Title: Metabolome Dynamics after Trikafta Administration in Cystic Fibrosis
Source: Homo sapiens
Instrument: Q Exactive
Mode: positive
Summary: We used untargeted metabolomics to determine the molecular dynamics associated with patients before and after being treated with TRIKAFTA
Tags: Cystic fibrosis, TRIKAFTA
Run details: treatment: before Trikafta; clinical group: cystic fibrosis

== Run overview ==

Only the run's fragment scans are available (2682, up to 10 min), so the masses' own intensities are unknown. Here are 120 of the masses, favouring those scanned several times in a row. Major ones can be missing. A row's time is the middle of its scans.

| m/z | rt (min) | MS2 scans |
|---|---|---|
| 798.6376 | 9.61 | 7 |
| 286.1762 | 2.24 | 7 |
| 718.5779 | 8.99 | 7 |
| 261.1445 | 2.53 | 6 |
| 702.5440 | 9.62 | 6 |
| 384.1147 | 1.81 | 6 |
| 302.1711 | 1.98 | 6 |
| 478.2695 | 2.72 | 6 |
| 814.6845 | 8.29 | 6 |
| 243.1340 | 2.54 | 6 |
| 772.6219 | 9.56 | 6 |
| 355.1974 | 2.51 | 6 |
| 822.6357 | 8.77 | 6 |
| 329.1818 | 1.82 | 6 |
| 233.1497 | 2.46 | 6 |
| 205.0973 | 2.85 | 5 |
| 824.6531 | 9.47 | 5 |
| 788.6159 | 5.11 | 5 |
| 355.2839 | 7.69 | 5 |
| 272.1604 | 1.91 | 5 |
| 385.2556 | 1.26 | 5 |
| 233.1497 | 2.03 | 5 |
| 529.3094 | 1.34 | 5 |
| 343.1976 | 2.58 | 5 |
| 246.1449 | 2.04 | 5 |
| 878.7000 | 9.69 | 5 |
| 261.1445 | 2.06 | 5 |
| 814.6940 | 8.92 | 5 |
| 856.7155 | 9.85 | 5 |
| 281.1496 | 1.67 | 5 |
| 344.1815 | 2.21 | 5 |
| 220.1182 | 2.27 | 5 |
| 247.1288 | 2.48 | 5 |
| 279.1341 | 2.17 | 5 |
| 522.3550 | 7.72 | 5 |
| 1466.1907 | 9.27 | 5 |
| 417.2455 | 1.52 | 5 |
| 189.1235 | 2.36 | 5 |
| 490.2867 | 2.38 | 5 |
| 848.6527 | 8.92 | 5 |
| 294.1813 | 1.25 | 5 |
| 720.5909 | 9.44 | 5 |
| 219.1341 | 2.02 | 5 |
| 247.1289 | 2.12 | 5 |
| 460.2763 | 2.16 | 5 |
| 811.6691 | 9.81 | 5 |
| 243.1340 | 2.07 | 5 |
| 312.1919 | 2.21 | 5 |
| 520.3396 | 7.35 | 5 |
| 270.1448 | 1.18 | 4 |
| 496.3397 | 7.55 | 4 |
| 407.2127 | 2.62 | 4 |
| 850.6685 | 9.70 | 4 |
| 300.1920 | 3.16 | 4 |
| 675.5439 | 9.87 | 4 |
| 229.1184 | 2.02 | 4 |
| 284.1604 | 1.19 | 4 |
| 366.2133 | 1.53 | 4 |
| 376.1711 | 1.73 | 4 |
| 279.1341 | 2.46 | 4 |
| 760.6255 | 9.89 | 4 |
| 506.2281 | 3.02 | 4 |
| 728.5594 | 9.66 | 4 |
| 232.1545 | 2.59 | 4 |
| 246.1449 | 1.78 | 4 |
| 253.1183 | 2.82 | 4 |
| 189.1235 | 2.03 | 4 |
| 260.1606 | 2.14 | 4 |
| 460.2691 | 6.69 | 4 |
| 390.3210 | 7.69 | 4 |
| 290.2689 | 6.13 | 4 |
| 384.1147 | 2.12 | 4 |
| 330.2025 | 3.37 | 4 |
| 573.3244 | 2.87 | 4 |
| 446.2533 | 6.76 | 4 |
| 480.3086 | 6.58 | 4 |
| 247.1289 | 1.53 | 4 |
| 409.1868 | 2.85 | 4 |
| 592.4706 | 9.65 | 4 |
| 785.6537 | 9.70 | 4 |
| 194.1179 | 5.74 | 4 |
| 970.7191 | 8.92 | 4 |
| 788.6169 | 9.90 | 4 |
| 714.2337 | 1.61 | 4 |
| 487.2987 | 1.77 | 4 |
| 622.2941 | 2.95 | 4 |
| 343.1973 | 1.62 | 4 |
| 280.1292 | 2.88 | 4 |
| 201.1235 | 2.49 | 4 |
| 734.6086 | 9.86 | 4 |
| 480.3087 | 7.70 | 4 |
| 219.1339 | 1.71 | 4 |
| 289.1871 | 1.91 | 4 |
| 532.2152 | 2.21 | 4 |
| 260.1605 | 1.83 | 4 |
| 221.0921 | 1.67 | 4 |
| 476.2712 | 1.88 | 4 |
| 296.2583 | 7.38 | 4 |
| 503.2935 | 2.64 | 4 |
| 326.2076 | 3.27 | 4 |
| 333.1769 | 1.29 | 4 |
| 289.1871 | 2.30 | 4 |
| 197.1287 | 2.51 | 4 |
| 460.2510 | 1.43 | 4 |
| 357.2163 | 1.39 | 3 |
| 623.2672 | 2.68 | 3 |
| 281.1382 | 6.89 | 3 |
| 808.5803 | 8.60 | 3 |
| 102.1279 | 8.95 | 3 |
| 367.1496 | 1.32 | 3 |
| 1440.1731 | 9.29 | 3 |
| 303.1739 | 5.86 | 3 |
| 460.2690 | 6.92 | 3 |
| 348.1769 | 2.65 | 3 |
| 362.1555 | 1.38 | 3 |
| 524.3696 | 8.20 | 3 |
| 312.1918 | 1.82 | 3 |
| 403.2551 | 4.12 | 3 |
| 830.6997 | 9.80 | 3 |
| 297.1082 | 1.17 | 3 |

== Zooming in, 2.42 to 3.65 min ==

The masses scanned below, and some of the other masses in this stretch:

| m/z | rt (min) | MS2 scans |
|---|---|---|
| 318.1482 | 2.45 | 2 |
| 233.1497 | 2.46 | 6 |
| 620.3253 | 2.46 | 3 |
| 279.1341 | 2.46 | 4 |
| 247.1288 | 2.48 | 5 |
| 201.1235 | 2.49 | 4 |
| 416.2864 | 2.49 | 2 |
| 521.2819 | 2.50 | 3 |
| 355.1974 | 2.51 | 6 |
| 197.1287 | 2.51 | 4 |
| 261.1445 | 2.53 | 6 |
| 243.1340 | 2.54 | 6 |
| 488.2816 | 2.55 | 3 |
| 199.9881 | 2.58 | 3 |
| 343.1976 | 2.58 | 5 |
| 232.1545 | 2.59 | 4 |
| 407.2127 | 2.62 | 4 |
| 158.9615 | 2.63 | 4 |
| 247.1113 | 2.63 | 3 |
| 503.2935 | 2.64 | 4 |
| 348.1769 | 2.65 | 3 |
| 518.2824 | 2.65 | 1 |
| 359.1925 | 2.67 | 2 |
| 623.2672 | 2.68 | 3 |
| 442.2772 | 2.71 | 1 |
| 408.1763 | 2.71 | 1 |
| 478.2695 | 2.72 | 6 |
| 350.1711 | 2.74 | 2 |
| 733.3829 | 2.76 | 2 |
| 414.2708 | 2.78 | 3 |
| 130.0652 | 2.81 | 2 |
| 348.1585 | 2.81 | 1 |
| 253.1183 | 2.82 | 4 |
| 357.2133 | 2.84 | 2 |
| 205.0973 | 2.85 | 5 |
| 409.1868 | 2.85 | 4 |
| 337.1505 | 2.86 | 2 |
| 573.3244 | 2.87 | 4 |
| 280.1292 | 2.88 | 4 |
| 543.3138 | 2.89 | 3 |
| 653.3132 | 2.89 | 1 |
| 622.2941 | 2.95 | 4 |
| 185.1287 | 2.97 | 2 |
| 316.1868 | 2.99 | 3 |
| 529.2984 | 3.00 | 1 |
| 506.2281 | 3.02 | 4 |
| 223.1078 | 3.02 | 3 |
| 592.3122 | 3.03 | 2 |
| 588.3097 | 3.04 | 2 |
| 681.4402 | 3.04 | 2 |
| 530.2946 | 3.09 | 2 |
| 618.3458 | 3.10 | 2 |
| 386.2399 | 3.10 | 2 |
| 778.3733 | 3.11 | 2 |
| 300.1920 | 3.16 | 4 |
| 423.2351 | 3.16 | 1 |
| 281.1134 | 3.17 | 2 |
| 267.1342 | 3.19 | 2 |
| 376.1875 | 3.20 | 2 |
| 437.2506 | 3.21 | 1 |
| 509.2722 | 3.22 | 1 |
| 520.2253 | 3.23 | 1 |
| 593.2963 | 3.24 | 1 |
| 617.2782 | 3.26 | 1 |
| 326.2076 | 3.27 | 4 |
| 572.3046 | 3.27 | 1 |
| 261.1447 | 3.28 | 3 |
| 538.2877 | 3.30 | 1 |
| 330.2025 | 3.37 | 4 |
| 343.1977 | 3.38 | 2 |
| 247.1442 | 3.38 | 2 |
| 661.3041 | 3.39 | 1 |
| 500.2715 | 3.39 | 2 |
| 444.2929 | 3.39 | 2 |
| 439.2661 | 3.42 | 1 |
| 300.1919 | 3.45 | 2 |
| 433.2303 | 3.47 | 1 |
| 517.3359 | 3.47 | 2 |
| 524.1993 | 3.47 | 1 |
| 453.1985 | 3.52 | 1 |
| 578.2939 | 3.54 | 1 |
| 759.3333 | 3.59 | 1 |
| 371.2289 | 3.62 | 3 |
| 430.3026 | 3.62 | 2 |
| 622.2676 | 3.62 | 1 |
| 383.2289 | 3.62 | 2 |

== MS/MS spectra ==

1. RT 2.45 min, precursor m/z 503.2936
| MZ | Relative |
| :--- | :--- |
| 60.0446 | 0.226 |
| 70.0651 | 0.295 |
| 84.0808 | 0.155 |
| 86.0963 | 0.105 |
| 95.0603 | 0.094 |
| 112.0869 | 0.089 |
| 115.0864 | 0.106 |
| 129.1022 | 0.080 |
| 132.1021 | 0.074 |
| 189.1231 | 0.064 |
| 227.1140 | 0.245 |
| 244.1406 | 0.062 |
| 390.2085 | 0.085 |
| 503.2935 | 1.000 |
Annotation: Ion C20H39N8O7+, likely [M+H]+ of C20H38N8O7; structure open. Likely class: Carboxylic acids and derivatives.
Fragment ions: 60.0446 C2H6NO+; 70.0651 C4H8N+; 84.0808 C5H10N+; 86.0963 C5H12N+; 95.0603 C5H7N2+; 112.0869 C5H10N3+; 115.0864 C5H11N2O+; 129.1022 C6H13N2O+; 132.1021 C6H14NO2+; 189.1231 C8H17N2O3+; 227.1140 C9H15N4O3+; 244.1406 C9H18N5O3+; 390.2085 C14H28N7O6+; 503.2935 C20H39N8O7+ precursor

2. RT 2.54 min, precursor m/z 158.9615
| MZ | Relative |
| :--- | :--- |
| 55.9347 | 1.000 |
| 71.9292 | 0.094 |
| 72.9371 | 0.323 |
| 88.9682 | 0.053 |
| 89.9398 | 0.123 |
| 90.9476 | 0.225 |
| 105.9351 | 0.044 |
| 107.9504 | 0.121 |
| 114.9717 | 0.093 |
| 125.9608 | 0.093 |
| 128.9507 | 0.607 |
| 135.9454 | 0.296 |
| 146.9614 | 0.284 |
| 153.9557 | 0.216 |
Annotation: Reads as salt cluster ion.

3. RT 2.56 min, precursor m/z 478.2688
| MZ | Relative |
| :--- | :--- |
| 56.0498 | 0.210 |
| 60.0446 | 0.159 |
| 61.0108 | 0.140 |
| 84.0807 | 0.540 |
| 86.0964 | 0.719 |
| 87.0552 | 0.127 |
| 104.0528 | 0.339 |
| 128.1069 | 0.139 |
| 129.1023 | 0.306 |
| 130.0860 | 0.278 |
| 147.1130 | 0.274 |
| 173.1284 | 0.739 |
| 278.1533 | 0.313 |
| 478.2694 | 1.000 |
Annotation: Ion C20H40N5O6S+, likely [M+H]+ of C20H39N5O6S; structure open. Likely class: Polypeptides.
Ranked candidates for C20H39N5O6S [M+H]+: CCC(C)C(NC(=O)C(N)CO)C(=O)NC(CCSC)C(=O)NC(CCCCN)C(=O)O (in silico) (0.06); CSCCC(NC(=O)C(CC(C)C)NC(=O)C(N)CO)C(=O)NC(CCCCN)C(=O)O (in silico) (0.04); none of these (0.90)
Fragment ions: 56.0498 C3H6N+; 60.0446 C2H6NO+; 61.0108 C2H5S+; 84.0807 C5H10N+; 86.0964 C5H12N+; 87.0552 C3H7N2O+; 104.0528 C4H10NS+; 128.1069 C7H14NO+; 129.1023 C6H13N2O+; 130.0860 C6H12NO2+; 147.1130 C6H15N2O2+; 173.1284 C8H17N2O2+; 278.1533 C11H24N3O3S+; 478.2694 C20H40N5O6S+ precursor

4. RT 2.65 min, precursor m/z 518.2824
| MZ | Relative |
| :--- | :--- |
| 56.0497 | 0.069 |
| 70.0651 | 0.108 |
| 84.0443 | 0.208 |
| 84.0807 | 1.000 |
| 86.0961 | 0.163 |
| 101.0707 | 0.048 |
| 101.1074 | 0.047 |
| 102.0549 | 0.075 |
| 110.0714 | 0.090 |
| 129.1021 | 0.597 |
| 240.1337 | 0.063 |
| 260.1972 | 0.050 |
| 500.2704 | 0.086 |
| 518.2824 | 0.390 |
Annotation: Ion C22H40N5O9+, likely [M+H]+ of C22H39N5O9; structure open. Likely class: Polypeptides.
Ranked candidates for C22H39N5O9 [M+H]+: CC(C)CC(NC(=O)C(CCC(=O)O)NC(=O)C(CCC(=O)O)NC(=O)C(N)CCCCN)C(=O)O (in silico) (0.17); CCC(C)C(NC(=O)C(CCC(=O)O)NC(=O)C(CCC(=O)O)NC(=O)C(N)CCCCN)C(=O)O (in silico) (0.05); none of these (0.78)
Fragment ions: 56.0497 C3H6N+; 70.0651 C4H8N+; 84.0443 C4H6NO+; 84.0807 C5H10N+; 86.0961 C5H12N+; 101.0707 C4H9N2O+; 101.1074 C5H13N2+; 102.0549 C4H8NO2+; 110.0714 C5H8N3+; 129.1021 C6H13N2O+; 240.1337 C11H18N3O3+; 260.1972 C12H26N3O3+; 500.2704 C22H38N5O8+ (loss of H2O); 518.2824 C22H40N5O9+ precursor

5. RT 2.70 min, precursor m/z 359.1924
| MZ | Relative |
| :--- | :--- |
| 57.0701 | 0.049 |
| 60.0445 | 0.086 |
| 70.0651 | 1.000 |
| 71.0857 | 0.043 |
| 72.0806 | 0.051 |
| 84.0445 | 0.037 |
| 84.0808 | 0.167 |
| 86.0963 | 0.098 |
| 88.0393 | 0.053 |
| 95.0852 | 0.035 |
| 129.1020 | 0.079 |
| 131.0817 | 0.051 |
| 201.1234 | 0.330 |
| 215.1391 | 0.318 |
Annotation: Ion C15H27N4O6+, likely [M+H]+ of C15H26N4O6; structure open.
Fragment ions: 57.0701 C4H9+; 60.0445 C2H6NO+; 70.0651 C4H8N+; 71.0857 C5H11+; 72.0806 C4H10N+; 84.0808 C5H10N+; 86.0963 C5H12N+; 88.0393 C3H6NO2+; 129.1020 C6H13N2O+; 131.0817 C5H11N2O2+; 201.1234 C9H17N2O3+; 215.1391 C10H19N2O3+

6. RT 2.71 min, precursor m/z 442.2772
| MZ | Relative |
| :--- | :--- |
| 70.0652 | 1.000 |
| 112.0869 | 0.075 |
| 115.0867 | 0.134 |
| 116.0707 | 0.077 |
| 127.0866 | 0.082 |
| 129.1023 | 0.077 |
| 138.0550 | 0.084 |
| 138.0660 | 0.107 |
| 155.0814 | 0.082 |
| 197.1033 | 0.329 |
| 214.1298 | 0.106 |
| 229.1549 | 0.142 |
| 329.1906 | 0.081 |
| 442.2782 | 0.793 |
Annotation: Ion C19H36N7O5+, likely [M+H]+ of C19H35N7O5; structure open. Likely class: Polypeptides.
Fragment ions: 70.0652 C4H8N+; 112.0869 C5H10N3+; 115.0867 C5H11N2O+; 116.0707 C5H10NO2+; 127.0866 C6H11N2O+; 129.1023 C6H13N2O+; 138.0550 C7H8NO2+; 138.0660 C6H8N3O+; 155.0814 C7H11N2O2+; 197.1033 C8H13N4O2+; 214.1298 C8H16N5O2+; 229.1549 C11H21N2O3+; 442.2782 C19H36N7O5+ precursor

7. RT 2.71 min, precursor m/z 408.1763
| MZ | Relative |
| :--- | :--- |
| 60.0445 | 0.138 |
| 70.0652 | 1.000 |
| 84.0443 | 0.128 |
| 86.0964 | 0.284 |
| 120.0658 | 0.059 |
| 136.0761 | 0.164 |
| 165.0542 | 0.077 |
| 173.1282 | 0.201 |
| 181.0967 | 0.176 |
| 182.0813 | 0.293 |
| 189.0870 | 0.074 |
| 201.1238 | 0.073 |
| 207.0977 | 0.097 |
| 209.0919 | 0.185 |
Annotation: [M+H]+ of C19H25N3O7; a weak lead is Glu-Pro-Tyr, NC(CCC(=O)O)C(=O)N1CCCC1C(=O)NC(Cc1ccc(O)cc1)C(=O)O or something close to it.
Fragment ions: 60.0445 C2H6NO+; 70.0652 C4H8N+; 84.0443 C4H6NO+; 86.0964 C5H12N+; 120.0658 C4H10NO3+; 136.0761 C8H10NO+; 165.0542 C9H9O3+; 173.1282 C8H17N2O2+; 181.0967 C9H13N2O2+; 182.0813 C9H12NO3+; 189.0870 C7H13N2O4+; 201.1238 C9H17N2O3+; 207.0977 C7H15N2O5+; 209.0919 C10H13N2O3+

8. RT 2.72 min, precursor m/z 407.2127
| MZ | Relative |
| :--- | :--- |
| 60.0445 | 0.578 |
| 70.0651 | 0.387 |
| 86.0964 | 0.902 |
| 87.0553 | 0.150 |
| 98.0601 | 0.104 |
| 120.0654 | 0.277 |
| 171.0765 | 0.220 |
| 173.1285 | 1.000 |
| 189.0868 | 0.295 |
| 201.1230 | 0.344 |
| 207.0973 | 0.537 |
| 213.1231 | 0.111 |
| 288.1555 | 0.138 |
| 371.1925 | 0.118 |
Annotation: Ion C16H31N4O8+, likely [M+H]+ of C16H30N4O8; structure open. Likely class: Polypeptides.
Ranked candidates for C16H30N4O8 [M+H]+: CC(C)CC(NC(=O)C(N)CO)C(=O)NC(CO)C(=O)NC(C(=O)O)C(C)O (in silico) (0.12); none of these (0.88)
Fragment ions: 60.0445 C2H6NO+; 70.0651 C4H8N+; 86.0964 C5H12N+; 87.0553 C3H7N2O+; 98.0601 C5H8NO+; 120.0654 C4H10NO3+; 171.0765 C7H11N2O3+; 173.1285 C8H17N2O2+; 189.0868 C7H13N2O4+; 201.1230 C9H17N2O3+; 207.0973 C7H15N2O5+; 213.1231 C10H17N2O3+; 288.1555 C12H22N3O5+; 371.1925 C16H27N4O6+ (loss of 2 H2O)

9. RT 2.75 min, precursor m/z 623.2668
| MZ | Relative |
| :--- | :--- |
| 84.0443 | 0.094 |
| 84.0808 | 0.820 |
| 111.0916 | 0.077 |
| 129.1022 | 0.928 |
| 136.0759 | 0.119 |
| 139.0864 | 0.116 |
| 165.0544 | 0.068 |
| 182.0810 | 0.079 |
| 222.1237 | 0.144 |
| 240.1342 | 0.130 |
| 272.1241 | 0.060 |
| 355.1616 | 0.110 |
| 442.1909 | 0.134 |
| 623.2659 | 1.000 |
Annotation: Ion C27H39N6O11+, likely [M+H]+ of C27H38N6O11; structure open.
Ranked candidates for C27H38N6O11 [M+H]+: NCCCCC(NC(=O)C1CCC(=O)N1)C(=O)NC(CC(=O)O)C(=O)NC(CO)C(=O)NC(Cc1ccc(O)cc1)C(=O)O (in silico) (0.20); none of these (0.80)
Fragment ions: 84.0443 C4H6NO+; 84.0808 C5H10N+; 111.0916 C6H11N2+; 129.1022 C6H13N2O+; 136.0759 C8H10NO+; 139.0864 C7H11N2O+; 165.0544 C9H9O3+; 182.0810 C9H12NO3+; 222.1237 C11H16N3O2+; 240.1342 C11H18N3O3+; 272.1241 C11H18N3O5+; 623.2659 C27H39N6O11+ precursor

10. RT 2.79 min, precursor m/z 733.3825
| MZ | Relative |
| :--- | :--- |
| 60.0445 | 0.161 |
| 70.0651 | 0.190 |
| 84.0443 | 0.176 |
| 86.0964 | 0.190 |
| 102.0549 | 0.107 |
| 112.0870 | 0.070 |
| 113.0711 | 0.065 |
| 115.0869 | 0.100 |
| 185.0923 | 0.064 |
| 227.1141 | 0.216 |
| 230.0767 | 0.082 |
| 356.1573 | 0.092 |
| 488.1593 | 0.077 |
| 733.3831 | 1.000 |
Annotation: Ion C29H53N10O12+, likely [M+H]+ of C29H52N10O12; structure open. Likely class: Carboxylic acids and derivatives.
Fragment ions: 60.0445 C2H6NO+; 70.0651 C4H8N+; 84.0443 C4H6NO+; 86.0964 C5H12N+; 102.0549 C4H8NO2+; 112.0870 C5H10N3+; 113.0711 C5H9N2O+; 115.0869 C5H11N2O+; 185.0923 C8H13N2O3+; 227.1141 C9H15N4O3+; 230.0767 C8H12N3O5+; 733.3831 C29H53N10O12+ precursor

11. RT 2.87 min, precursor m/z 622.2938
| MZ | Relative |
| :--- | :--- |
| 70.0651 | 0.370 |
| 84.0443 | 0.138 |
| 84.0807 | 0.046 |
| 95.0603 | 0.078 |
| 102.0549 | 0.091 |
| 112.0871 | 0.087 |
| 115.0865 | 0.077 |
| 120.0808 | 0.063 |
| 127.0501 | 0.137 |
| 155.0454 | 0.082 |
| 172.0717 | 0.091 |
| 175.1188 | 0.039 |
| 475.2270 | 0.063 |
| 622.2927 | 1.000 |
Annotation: Ion C26H40N9O9+, likely [M+H]+ of C26H39N9O9; structure open. Likely class: Carboxylic acids and derivatives.
Ranked candidates for C26H39N9O9 [M+H]+: N=C(N)NCCCC(NC(=O)C(CCC(=O)O)NC(=O)C(CC(N)=O)NC(=O)CN)C(=O)NC(Cc1ccccc1)C(=O)O (in silico) (0.21); none of these (0.79)
Fragment ions: 70.0651 C4H8N+; 84.0443 C4H6NO+; 84.0807 C5H10N+; 95.0603 C5H7N2+; 102.0549 C4H8NO2+; 112.0871 C5H10N3+; 115.0865 C5H11N2O+; 120.0808 C8H10N+; 127.0501 C5H7N2O2+; 155.0454 C6H7N2O3+; 172.0717 C6H10N3O3+; 175.1188 C6H15N4O2+; 475.2270 C17H31N8O8+; 622.2927 C26H40N9O9+ precursor

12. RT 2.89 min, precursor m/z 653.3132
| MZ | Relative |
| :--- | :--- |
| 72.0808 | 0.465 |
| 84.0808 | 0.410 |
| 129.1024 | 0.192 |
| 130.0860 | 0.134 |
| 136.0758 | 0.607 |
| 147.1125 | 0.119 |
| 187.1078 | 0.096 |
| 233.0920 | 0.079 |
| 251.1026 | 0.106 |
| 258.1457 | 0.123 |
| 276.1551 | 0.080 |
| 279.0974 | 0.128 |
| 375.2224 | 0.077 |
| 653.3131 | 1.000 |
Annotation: Ion C29H45N6O11+, likely [M+H]+ of C29H44N6O11; structure open. Likely class: Polypeptides.
Ranked candidates for C29H44N6O11 [M+H]+: CC(C)C(NC(=O)C(CC(=O)O)NC(=O)C(N)Cc1ccc(O)cc1)C(=O)NC(CCC(=O)O)C(=O)NC(CCCCN)C(=O)O (in silico) (0.13); none of these (0.87)
Fragment ions: 72.0808 C4H10N+; 84.0808 C5H10N+; 129.1024 C6H13N2O+; 130.0860 C6H12NO2+; 136.0758 C8H10NO+; 147.1125 C6H15N2O2+; 187.1078 C8H15N2O3+; 233.0920 C12H13N2O3+; 258.1457 C11H20N3O4+; 276.1551 C11H22N3O5+; 375.2224 C16H31N4O6+; 653.3131 C29H45N6O11+ precursor

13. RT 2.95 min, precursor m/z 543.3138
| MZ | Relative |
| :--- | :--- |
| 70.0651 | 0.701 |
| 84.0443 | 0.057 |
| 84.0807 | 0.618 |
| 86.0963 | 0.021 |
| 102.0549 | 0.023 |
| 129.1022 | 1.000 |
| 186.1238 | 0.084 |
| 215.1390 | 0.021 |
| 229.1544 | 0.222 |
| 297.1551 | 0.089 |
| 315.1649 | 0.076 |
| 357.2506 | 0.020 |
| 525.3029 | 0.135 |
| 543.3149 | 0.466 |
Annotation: Ion C24H43N6O8+, likely [M+H]+ of C24H42N6O8; structure open.
Ranked candidates for C24H42N6O8 [M+H]+: CC(C)CC(NC(=O)C1CCCN1C(=O)C(CCCCN)NC(=O)CNC(=O)C(N)CCC(=O)O)C(=O)O (in silico) (0.09); CCC(C)C(NC(=O)C1CCCN1C(=O)C(CCCCN)NC(=O)CNC(=O)C(N)CCC(=O)O)C(=O)O (in silico) (0.03); none of these (0.88)
Fragment ions: 70.0651 C4H8N+; 84.0443 C4H6NO+; 84.0807 C5H10N+; 129.1022 C6H13N2O+; 186.1238 C8H16N3O2+; 229.1544 C11H21N2O3+; 315.1649 C13H23N4O5+; 525.3029 C24H41N6O7+ (loss of H2O); 543.3149 C24H43N6O8+ precursor

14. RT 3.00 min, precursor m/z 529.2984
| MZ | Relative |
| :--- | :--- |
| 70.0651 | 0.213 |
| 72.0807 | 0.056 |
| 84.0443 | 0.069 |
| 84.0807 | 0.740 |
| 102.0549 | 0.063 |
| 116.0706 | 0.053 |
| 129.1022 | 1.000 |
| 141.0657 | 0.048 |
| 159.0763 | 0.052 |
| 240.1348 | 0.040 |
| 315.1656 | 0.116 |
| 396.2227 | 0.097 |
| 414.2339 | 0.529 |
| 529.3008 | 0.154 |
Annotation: Ion C23H41N6O8+, likely [M+H]+ of C23H40N6O8; structure open.
Ranked candidates for C23H40N6O8 [M+H]+: CC(C)C(NC(=O)C(CCCCN)NC(=O)C(CCC(=O)O)NC(=O)CN)C(=O)N1CCCC1C(=O)O (in silico) (0.15); none of these (0.85)
Fragment ions: 70.0651 C4H8N+; 72.0807 C4H10N+; 84.0443 C4H6NO+; 84.0807 C5H10N+; 102.0549 C4H8NO2+; 116.0706 C5H10NO2+; 129.1022 C6H13N2O+; 141.0657 C6H9N2O2+; 159.0763 C6H11N2O3+; 240.1348 C11H18N3O3+; 315.1656 C13H23N4O5+; 396.2227 C18H30N5O5+; 414.2339 C18H32N5O6+; 529.3008 C23H41N6O8+ precursor

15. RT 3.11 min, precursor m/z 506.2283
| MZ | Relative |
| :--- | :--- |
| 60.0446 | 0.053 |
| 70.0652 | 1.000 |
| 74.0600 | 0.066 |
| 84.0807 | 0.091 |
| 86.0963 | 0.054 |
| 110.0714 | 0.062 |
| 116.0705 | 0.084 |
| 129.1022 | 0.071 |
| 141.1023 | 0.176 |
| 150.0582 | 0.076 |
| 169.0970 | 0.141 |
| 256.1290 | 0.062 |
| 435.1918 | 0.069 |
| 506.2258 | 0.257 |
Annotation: Ion C20H36N5O8S+, likely [M+H]+ of C20H35N5O8S; structure open.
Ranked candidates for C20H35N5O8S [M+H]+: CSCCC(NC(=O)C(NC(=O)C(CO)NC(=O)C1CCCN1C(=O)C(C)N)C(C)O)C(=O)O (in silico) (0.19); none of these (0.81)
Fragment ions: 60.0446 C2H6NO+; 70.0652 C4H8N+; 74.0600 C3H8NO+; 84.0807 C5H10N+; 86.0963 C5H12N+; 110.0714 C5H8N3+; 116.0705 C5H10NO2+; 129.1022 C6H13N2O+; 141.1023 C7H13N2O+; 150.0582 C5H12NO2S+; 169.0970 C8H13N2O2+; 256.1290 C11H18N3O4+; 435.1918 C17H31N4O7S+ (loss of C3H5NO); 506.2258 C20H36N5O8S+ precursor

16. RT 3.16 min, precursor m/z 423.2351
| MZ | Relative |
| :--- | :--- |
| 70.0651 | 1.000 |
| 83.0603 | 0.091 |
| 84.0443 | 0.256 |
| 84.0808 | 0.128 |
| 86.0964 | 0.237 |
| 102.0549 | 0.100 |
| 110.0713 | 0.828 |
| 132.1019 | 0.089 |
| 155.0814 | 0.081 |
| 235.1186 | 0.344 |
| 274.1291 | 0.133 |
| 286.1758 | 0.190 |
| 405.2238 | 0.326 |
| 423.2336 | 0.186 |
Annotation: Ion C19H31N6O5+, likely [M+H]+ of C19H30N6O5; structure open. Likely class: Polypeptides.
Ranked candidates for C19H30N6O5 [M+H]+: CC(C)CC(NC(=O)CNC(=O)C1CCCN1C(=O)C(N)Cc1cnc[nH]1)C(=O)O (in silico) (0.09); CCC(C)C(NC(=O)CNC(=O)C1CCCN1C(=O)C(N)Cc1cnc[nH]1)C(=O)O (in silico) (0.06); none of these (0.85)
Fragment ions: 70.0651 C4H8N+; 83.0603 C4H7N2+; 84.0443 C4H6NO+; 84.0808 C5H10N+; 86.0964 C5H12N+; 102.0549 C4H8NO2+; 110.0713 C5H8N3+; 132.1019 C6H14NO2+; 155.0814 C7H11N2O2+; 235.1186 C11H15N4O2+; 274.1291 C13H16N5O2+; 286.1758 C13H24N3O4+; 405.2238 C19H29N6O4+ (loss of H2O); 423.2336 C19H31N6O5+ precursor

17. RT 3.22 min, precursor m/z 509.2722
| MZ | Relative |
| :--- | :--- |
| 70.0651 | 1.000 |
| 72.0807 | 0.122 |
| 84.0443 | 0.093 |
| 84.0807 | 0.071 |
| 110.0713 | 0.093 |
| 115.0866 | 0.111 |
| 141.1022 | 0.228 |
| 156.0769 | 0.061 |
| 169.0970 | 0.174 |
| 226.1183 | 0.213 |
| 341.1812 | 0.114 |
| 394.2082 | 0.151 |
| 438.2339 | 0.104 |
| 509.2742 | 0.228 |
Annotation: Ion C23H37N6O7+, likely [M+H]+ of C23H36N6O7; structure open.
Ranked candidates for C23H36N6O7 [M+H]+: CC(N)C(=O)N1CCCC1C(=O)N1CCCC1C(=O)NC(CCC(N)=O)C(=O)N1CCCC1C(=O)O (in silico) (0.22); none of these (0.78)
Fragment ions: 70.0651 C4H8N+; 72.0807 C4H10N+; 84.0443 C4H6NO+; 84.0807 C5H10N+; 110.0713 C5H8N3+; 115.0866 C5H11N2O+; 141.1022 C7H13N2O+; 156.0769 C6H10N3O2+; 169.0970 C8H13N2O2+; 226.1183 C10H16N3O3+; 341.1812 C15H25N4O5+; 394.2082 C18H28N5O5+; 438.2339 C20H32N5O6+ (loss of C3H5NO); 509.2742 C23H37N6O7+ precursor

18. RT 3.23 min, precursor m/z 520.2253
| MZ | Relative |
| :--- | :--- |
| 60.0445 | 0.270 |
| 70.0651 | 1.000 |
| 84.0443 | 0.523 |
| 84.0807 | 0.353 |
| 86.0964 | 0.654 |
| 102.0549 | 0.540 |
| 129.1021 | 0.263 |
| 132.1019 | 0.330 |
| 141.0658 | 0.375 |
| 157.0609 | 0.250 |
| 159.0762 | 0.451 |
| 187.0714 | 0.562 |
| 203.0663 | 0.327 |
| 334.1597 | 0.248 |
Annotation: Low-mass fragments fit 159.0762 C6H11N2O3+, 157.0609 C6H9N2O3+, 141.0658 C6H9N2O2+, 132.1019 C6H14NO2+, 102.0549 C4H8NO2+, 86.0964 C5H12N+, 84.0807 C5H10N+, 84.0443 C4H6NO+, 70.0651 C4H8N+, 60.0445 C2H6NO+.

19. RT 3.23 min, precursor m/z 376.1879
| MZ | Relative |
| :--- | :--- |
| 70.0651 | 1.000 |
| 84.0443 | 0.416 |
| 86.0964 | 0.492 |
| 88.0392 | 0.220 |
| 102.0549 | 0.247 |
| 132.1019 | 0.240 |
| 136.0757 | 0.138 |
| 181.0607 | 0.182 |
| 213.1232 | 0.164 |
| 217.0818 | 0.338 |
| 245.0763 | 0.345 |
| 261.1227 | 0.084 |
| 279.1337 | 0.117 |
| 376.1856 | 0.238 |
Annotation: Tentative composition C19H26N3O5+. This scan alone may not settle the call.
Ranked candidates for C19H25N3O5 [M+H]+: Tyr-Pro-Pro, NC(Cc1ccc(O)cc1)C(=O)N1CCCC1C(=O)N1CCCC1C(=O)O (0.46); none of these (0.54)
Fragment ions: 70.0651 C4H8N+; 84.0443 C4H6NO+; 86.0964 C5H12N+; 88.0392 C3H6NO2+; 102.0549 C4H8NO2+; 132.1019 C6H14NO2+; 136.0757 C8H10NO+; 181.0607 C8H9N2O3+; 213.1232 C10H17N2O3+; 217.0818 C8H13N2O5+; 261.1227 C14H17N2O3+; 279.1337 C14H19N2O4+ (loss of C5H7NO); 376.1856 C19H26N3O5+ precursor

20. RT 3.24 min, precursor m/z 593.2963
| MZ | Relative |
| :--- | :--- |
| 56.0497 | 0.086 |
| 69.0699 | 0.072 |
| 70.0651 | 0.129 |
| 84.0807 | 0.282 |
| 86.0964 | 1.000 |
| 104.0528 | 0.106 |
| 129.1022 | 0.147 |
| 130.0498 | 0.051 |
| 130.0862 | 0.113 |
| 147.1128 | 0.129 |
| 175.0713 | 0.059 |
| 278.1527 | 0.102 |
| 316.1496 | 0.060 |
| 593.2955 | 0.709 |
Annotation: The ion is C24H45N6O9S+. Likely class: Polypeptides.
Fragment ions: 56.0497 C3H6N+; 69.0699 C5H9+; 70.0651 C4H8N+; 84.0807 C5H10N+; 86.0964 C5H12N+; 104.0528 C4H10NS+; 129.1022 C6H13N2O+; 130.0498 C5H8NO3+; 130.0862 C6H12NO2+; 147.1128 C6H15N2O2+; 175.0713 C6H11N2O4+; 316.1496 C13H22N3O6+; 593.2955 C24H45N6O9S+ precursor

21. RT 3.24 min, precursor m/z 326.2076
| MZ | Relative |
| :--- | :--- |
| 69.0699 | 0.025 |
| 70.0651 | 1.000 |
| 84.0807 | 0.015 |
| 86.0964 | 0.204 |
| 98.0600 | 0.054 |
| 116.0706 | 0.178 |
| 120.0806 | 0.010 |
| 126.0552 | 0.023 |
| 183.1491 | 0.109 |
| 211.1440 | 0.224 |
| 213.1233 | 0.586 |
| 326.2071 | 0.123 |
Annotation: [M+H]+ of C16H27N3O4; a weak lead is Ile-Pro-Pro, CCC(C)C(N)C(=O)N1CCCC1C(=O)N1CCCC1C(=O)O or something close to it. Likely class: Polypeptides.
Fragment ions: 70.0651 C4H8N+; 86.0964 C5H12N+; 98.0600 C5H8NO+; 116.0706 C5H10NO2+; 183.1491 C10H19N2O+; 211.1440 C11H19N2O2+; 213.1233 C10H17N2O3+; 326.2071 C16H28N3O4+ precursor

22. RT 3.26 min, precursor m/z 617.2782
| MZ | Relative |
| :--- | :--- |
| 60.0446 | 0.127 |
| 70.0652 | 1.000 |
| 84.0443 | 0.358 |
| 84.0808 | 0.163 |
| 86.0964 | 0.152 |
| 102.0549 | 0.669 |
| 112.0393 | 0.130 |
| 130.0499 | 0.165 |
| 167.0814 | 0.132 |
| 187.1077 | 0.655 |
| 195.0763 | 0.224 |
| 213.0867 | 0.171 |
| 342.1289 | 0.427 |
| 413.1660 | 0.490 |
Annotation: Ion C25H41N6O12+, likely [M+H]+ of C25H40N6O12; structure open. Likely class: Polypeptides.
Ranked candidates for C25H40N6O12 [M+H]+: CC(=O)NC(CO)C(=O)NC(CCC(=O)O)C(=O)NC(C(=O)NC(C)C(=O)N1CCCC1C(=O)NC(C)C(=O)O)C(C)O (in silico) (0.12); none of these (0.88)
Fragment ions: 60.0446 C2H6NO+; 70.0652 C4H8N+; 84.0443 C4H6NO+; 84.0808 C5H10N+; 86.0964 C5H12N+; 102.0549 C4H8NO2+; 112.0393 C5H6NO2+; 130.0499 C5H8NO3+; 167.0814 C8H11N2O2+; 187.1077 C8H15N2O3+; 195.0763 C9H11N2O3+; 213.0867 C9H13N2O4+; 342.1289 C14H20N3O7+

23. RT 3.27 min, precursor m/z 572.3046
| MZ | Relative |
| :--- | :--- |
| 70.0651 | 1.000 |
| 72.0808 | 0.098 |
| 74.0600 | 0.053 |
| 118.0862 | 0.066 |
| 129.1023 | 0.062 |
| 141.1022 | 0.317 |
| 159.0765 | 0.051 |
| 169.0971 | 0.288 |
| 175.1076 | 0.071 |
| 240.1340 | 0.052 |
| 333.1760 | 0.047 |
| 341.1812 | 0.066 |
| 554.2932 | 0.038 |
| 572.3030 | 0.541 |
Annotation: Ion C24H42N7O9+, likely [M+H]+ of C24H41N7O9; structure open.
Ranked candidates for C24H41N7O9 [M+H]+: CC(N)C(=O)N1CCCC1C(=O)NC(C)C(=O)NC(C(=O)NCC(=O)NCC(=O)NC(C(=O)O)C(C)C)C(C)O (in silico) (0.10); none of these (0.90)
Fragment ions: 70.0651 C4H8N+; 72.0808 C4H10N+; 74.0600 C3H8NO+; 118.0862 C5H12NO2+; 129.1023 C6H13N2O+; 141.1022 C7H13N2O+; 159.0765 C6H11N2O3+; 169.0971 C8H13N2O2+; 175.1076 C7H15N2O3+; 240.1340 C11H18N3O3+; 333.1760 C13H25N4O6+; 572.3030 C24H42N7O9+ precursor

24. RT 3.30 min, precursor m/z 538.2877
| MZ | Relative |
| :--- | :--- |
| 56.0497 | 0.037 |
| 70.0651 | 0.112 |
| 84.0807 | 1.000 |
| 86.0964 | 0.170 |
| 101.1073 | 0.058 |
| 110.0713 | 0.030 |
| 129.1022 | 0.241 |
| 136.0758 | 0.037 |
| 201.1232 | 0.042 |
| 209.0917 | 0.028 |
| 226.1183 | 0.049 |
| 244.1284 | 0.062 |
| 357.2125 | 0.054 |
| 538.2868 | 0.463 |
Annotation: Ion C25H40N5O8+, likely [M+H]+ of C25H39N5O8; structure open. Likely class: Polypeptides.
Ranked candidates for C25H39N5O8 [M+H]+: CC(C)CC(NC(=O)C(CC(=O)O)NC(=O)C(N)CCCCN)C(=O)NC(Cc1ccc(O)cc1)C(=O)O (in silico) (0.17); CCC(C)C(NC(=O)C(CC(=O)O)NC(=O)C(N)CCCCN)C(=O)NC(Cc1ccc(O)cc1)C(=O)O (in silico) (0.04); none of these (0.79)
Fragment ions: 70.0651 C4H8N+; 84.0807 C5H10N+; 86.0964 C5H12N+; 101.1073 C5H13N2+; 129.1022 C6H13N2O+; 201.1232 C9H17N2O3+; 226.1183 C10H16N3O3+; 244.1284 C10H18N3O4+; 357.2125 C16H29N4O5+; 538.2868 C25H40N5O8+ precursor

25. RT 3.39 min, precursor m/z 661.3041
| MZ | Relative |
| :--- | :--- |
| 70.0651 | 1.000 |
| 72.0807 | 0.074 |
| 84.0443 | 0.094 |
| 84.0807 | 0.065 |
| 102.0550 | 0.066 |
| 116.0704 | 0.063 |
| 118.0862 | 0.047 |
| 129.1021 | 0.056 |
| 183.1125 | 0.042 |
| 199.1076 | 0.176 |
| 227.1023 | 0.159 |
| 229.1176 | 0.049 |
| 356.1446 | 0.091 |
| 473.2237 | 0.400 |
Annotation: Ion C27H45N6O13+, likely [M+H]+ of C27H44N6O13; structure open.
Fragment ions: 70.0651 C4H8N+; 72.0807 C4H10N+; 84.0443 C4H6NO+; 84.0807 C5H10N+; 102.0550 C4H8NO2+; 116.0704 C5H10NO2+; 118.0862 C5H12NO2+; 129.1021 C6H13N2O+; 183.1125 C9H15N2O2+; 199.1076 C9H15N2O3+; 227.1023 C10H15N2O4+; 229.1176 C10H17N2O4+

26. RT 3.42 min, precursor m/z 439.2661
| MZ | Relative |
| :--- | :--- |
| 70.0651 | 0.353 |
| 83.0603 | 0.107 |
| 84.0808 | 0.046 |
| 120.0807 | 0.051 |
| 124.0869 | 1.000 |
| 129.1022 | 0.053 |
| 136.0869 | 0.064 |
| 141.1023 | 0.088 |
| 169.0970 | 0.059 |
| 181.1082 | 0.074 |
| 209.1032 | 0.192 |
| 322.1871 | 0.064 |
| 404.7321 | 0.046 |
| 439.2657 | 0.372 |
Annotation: Ion C20H35N6O5+, likely [M+H]+ of C20H34N6O5; structure open. Likely class: Polypeptides.
Fragment ions: 70.0651 C4H8N+; 83.0603 C4H7N2+; 84.0808 C5H10N+; 120.0807 C8H10N+; 124.0869 C6H10N3+; 129.1022 C6H13N2O+; 136.0869 C7H10N3+; 141.1023 C7H13N2O+; 169.0970 C8H13N2O2+; 181.1082 C8H13N4O+; 209.1032 C9H13N4O2+; 322.1871 C15H24N5O3+; 439.2657 C20H35N6O5+ precursor

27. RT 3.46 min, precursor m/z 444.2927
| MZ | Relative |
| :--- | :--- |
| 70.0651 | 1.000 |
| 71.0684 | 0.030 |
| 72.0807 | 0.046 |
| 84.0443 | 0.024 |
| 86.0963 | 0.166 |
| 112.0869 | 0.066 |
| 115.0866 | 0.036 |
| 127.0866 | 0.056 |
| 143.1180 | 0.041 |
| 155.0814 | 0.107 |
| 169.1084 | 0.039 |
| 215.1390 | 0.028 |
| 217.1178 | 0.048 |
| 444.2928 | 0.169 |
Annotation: Ion C19H38N7O5+, likely [M+H]+ of C19H37N7O5; structure open.
Fragment ions: 70.0651 C4H8N+; 72.0807 C4H10N+; 86.0963 C5H12N+; 112.0869 C5H10N3+; 127.0866 C6H11N2O+; 143.1180 C7H15N2O+; 155.0814 C7H11N2O2+; 217.1178 C9H17N2O4+; 444.2928 C19H38N7O5+ precursor

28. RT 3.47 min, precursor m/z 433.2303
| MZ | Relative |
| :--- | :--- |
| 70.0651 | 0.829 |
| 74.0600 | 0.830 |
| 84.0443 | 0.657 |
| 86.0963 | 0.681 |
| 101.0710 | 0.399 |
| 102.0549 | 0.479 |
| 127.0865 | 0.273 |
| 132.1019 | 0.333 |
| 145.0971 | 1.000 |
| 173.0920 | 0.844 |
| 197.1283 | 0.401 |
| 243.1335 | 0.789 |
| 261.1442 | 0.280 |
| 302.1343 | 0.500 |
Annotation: Ion C18H33N4O8+, likely [M+H]+ of C18H32N4O8; structure open.
Fragment ions: 70.0651 C4H8N+; 74.0600 C3H8NO+; 84.0443 C4H6NO+; 86.0963 C5H12N+; 101.0710 C4H9N2O+; 102.0549 C4H8NO2+; 127.0865 C6H11N2O+; 132.1019 C6H14NO2+; 145.0971 C6H13N2O2+; 173.0920 C7H13N2O3+; 197.1283 C10H17N2O2+; 243.1335 C11H19N2O4+; 261.1442 C11H21N2O5+; 302.1343 C12H20N3O6+

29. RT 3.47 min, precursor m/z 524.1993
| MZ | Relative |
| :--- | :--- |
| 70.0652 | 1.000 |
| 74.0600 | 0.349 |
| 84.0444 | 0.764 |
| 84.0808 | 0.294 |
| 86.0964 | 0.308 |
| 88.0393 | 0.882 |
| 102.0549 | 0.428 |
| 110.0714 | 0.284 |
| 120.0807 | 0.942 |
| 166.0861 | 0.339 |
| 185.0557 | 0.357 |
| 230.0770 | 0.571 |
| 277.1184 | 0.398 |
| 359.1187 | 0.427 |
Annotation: Ion C22H30N5O10+, likely [M+H]+ of C22H29N5O10; structure open. Likely class: Polypeptides.
Ranked candidates for C22H29N5O10 [M+H]+: NC(=O)CC(NC(=O)C(N)CC(=O)O)C(=O)NC(CCC(=O)O)C(=O)NC(Cc1ccccc1)C(=O)O (in silico) (0.20); none of these (0.80)
Fragment ions: 70.0652 C4H8N+; 74.0600 C3H8NO+; 84.0444 C4H6NO+; 84.0808 C5H10N+; 86.0964 C5H12N+; 88.0393 C3H6NO2+; 102.0549 C4H8NO2+; 110.0714 C5H8N3+; 120.0807 C8H10N+; 166.0861 C9H12NO2+; 185.0557 C7H9N2O4+; 230.0770 C8H12N3O5+; 277.1184 C14H17N2O4+; 359.1187 C13H19N4O8+

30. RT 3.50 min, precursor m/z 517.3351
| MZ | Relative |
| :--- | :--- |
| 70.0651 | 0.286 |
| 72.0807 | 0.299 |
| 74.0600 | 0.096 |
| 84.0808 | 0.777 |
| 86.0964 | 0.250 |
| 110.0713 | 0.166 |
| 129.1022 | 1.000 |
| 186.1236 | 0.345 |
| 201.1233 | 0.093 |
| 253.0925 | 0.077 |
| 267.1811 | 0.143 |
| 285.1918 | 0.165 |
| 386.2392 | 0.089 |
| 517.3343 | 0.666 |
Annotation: Ion C23H45N6O7+, likely [M+H]+ of C23H44N6O7; structure open. Likely class: Carboxylic acids and derivatives.
Fragment ions: 70.0651 C4H8N+; 72.0807 C4H10N+; 74.0600 C3H8NO+; 84.0808 C5H10N+; 86.0964 C5H12N+; 110.0713 C5H8N3+; 129.1022 C6H13N2O+; 186.1236 C8H16N3O2+; 201.1233 C9H17N2O3+; 253.0925 C10H13N4O4+; 285.1918 C13H25N4O3+; 386.2392 C17H32N5O5+; 517.3343 C23H45N6O7+ precursor

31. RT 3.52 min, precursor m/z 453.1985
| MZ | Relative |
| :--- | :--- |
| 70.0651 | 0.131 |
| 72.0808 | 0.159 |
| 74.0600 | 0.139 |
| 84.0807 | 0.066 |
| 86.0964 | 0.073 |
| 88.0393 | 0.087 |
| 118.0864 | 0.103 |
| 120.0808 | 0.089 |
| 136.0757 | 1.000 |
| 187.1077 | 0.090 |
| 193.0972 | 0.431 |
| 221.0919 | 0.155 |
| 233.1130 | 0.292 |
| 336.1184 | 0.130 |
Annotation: Ion C20H29N4O8+, likely [M+H]+ of C20H28N4O8; structure open.
Ranked candidates for C20H28N4O8 [M+H]+: CC(C)C(NC(=O)C(CC(=O)O)NC(=O)C(Cc1ccc(O)cc1)NC(=O)CN)C(=O)O (in silico) (0.15); none of these (0.85)
Fragment ions: 70.0651 C4H8N+; 72.0808 C4H10N+; 74.0600 C3H8NO+; 84.0807 C5H10N+; 86.0964 C5H12N+; 88.0393 C3H6NO2+; 118.0864 C5H12NO2+; 120.0808 C8H10N+; 136.0757 C8H10NO+; 187.1077 C8H15N2O3+; 193.0972 C10H13N2O2+; 221.0919 C11H13N2O3+; 233.1130 C9H17N2O5+; 336.1184 C15H18N3O6+

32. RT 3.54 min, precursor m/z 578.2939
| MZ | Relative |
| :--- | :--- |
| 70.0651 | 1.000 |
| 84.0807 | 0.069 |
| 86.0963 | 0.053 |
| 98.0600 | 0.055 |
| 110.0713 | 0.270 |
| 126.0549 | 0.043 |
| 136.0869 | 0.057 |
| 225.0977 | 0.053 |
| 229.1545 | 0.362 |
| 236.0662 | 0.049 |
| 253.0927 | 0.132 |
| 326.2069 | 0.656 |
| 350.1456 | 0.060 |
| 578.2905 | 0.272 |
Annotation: Ion C26H40N7O8+, likely [M+H]+ of C26H39N7O8; structure open. Likely class: Polypeptides.
Ranked candidates for C26H39N7O8 [M+H]+: CC(C)CC(NC(=O)C1CCCN1C(=O)C1CCCN1C(=O)C(Cc1cnc[nH]1)NC(=O)C(N)CC(=O)O)C(=O)O (in silico) (0.06); CCC(C)C(NC(=O)C1CCCN1C(=O)C1CCCN1C(=O)C(Cc1cnc[nH]1)NC(=O)C(N)CC(=O)O)C(=O)O (in silico) (0.05); none of these (0.89)
Fragment ions: 70.0651 C4H8N+; 84.0807 C5H10N+; 86.0963 C5H12N+; 98.0600 C5H8NO+; 110.0713 C5H8N3+; 126.0549 C6H8NO2+; 136.0869 C7H10N3+; 229.1545 C11H21N2O3+; 236.0662 C10H10N3O4+; 350.1456 C15H20N5O5+; 578.2905 C26H40N7O8+ precursor

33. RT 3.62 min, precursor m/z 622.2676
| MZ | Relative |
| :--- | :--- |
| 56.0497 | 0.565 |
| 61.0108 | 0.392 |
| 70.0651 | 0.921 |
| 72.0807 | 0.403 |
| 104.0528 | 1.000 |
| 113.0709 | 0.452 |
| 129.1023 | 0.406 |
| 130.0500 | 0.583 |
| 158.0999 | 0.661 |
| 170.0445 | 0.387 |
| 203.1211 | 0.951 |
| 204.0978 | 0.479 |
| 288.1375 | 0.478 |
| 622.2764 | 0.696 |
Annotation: Low-mass fragments fit 130.0500 C5H8NO3+, 129.1023 C6H13N2O+, 113.0709 C5H9N2O+, 72.0807 C4H10N+, 70.0651 C4H8N+, 56.0497 C3H6N+.

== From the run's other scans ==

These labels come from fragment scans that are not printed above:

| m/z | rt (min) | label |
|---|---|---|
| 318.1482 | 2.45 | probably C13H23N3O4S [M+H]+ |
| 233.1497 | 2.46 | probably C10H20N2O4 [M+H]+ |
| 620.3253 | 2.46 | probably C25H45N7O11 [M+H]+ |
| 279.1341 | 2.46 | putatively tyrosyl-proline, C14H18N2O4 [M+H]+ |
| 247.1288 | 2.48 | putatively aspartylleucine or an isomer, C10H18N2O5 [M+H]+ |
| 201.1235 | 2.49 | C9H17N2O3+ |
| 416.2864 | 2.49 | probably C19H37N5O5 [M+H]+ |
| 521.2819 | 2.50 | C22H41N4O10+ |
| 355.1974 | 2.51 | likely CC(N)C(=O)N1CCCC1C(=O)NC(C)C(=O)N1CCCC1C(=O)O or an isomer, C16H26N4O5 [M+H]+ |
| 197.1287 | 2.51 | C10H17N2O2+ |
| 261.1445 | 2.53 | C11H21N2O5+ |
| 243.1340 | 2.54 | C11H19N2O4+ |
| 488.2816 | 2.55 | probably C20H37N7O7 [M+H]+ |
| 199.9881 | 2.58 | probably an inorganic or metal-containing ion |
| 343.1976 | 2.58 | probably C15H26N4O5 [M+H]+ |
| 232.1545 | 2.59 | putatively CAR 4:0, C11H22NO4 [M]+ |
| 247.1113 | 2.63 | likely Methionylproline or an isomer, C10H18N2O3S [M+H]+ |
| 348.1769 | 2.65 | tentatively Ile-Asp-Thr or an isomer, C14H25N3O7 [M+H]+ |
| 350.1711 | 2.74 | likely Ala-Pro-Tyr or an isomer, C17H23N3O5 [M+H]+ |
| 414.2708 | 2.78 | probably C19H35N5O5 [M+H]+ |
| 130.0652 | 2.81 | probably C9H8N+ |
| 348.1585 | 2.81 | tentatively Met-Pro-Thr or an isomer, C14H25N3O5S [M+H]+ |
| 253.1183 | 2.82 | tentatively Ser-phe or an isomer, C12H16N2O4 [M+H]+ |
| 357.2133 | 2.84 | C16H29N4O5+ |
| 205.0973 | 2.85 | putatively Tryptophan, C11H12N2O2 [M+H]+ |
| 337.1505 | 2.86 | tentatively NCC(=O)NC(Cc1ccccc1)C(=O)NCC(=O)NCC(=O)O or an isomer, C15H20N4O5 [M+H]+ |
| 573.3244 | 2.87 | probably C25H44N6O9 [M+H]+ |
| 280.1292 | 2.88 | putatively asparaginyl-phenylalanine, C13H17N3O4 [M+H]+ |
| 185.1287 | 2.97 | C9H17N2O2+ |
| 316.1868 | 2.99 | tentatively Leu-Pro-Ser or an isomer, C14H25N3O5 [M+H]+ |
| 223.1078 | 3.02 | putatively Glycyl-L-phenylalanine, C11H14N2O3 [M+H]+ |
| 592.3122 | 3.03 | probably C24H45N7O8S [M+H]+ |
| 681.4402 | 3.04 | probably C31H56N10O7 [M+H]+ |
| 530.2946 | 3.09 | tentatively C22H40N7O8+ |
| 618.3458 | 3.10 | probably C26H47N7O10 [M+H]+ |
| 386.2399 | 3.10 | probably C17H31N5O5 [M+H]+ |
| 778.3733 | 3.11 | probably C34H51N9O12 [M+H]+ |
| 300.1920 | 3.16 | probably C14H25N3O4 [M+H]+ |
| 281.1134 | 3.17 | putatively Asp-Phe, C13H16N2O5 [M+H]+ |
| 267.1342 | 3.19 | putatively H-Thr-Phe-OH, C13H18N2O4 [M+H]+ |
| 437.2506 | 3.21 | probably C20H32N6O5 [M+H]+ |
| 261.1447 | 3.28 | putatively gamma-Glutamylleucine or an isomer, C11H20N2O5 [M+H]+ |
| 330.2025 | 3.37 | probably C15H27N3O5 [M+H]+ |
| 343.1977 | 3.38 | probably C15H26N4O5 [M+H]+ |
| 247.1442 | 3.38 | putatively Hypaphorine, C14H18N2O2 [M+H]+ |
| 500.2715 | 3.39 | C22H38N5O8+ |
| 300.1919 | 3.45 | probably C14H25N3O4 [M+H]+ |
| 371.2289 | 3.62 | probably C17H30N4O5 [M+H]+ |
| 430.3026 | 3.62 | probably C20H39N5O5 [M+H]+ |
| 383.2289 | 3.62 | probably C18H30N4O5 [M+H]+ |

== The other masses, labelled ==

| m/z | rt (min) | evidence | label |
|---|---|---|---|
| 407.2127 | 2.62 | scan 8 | probably C16H30N4O8 [M+H]+ |
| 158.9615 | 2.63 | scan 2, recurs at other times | probably a salt cluster ion (perhaps background, or a peak's tail) |
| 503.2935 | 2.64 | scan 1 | probably C20H38N8O7 [M+H]+ |
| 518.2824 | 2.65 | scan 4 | probably C22H39N5O9 [M+H]+ |
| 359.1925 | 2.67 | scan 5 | probably C15H26N4O6 [M+H]+ |
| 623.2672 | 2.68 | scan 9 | probably C27H38N6O11 [M+H]+ |
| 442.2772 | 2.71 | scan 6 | probably C19H35N7O5 [M+H]+ |
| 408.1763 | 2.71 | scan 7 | tentatively Glu-Pro-Tyr or an isomer, C19H25N3O7 [M+H]+ |
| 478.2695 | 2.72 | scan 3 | probably C20H39N5O6S [M+H]+ |
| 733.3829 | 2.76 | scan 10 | probably C29H52N10O12 [M+H]+ |
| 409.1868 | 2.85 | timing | probably [2M+H]+ of the molecule that gives 205.0973 (putatively Tryptophan) |
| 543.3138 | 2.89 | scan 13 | probably C24H42N6O8 [M+H]+ |
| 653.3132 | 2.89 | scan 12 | probably C29H44N6O11 [M+H]+ |
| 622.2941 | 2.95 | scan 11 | probably C26H39N9O9 [M+H]+ |
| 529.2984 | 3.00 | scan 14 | probably C23H40N6O8 [M+H]+ |
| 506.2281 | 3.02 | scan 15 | probably C20H35N5O8S [M+H]+ |
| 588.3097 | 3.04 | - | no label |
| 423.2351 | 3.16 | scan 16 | probably C19H30N6O5 [M+H]+ |
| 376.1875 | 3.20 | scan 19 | tentatively C19H26N3O5+ |
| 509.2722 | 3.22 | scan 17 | probably C23H36N6O7 [M+H]+ |
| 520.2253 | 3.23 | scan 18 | no label |
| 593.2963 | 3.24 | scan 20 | C24H45N6O9S+ |
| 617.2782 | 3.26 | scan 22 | probably C25H40N6O12 [M+H]+ |
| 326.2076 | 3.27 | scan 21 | tentatively Ile-Pro-Pro or an isomer, C16H27N3O4 [M+H]+ |
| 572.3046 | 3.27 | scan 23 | probably C24H41N7O9 [M+H]+ |
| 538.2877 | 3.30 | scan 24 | probably C25H39N5O8 [M+H]+ |
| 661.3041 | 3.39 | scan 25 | probably C27H44N6O13 [M+H]+ |
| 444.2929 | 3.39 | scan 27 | probably C19H37N7O5 [M+H]+ |
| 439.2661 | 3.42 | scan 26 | probably C20H34N6O5 [M+H]+ |
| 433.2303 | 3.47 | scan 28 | probably C18H32N4O8 [M+H]+ |
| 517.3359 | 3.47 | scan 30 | probably C23H44N6O7 [M+H]+ |
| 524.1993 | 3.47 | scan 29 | probably C22H29N5O10 [M+H]+ |
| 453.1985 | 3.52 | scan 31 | probably C20H28N4O8 [M+H]+ |
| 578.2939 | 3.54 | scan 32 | probably C26H39N7O8 [M+H]+ |
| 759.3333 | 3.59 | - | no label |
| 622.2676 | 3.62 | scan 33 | no label |

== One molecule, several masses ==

- At 2.85 min, 2 masses probably come from one molecule, putatively Tryptophan (C11H12N2O2): 205.0973 [M+H]+ and 409.1868 [2M+H]+.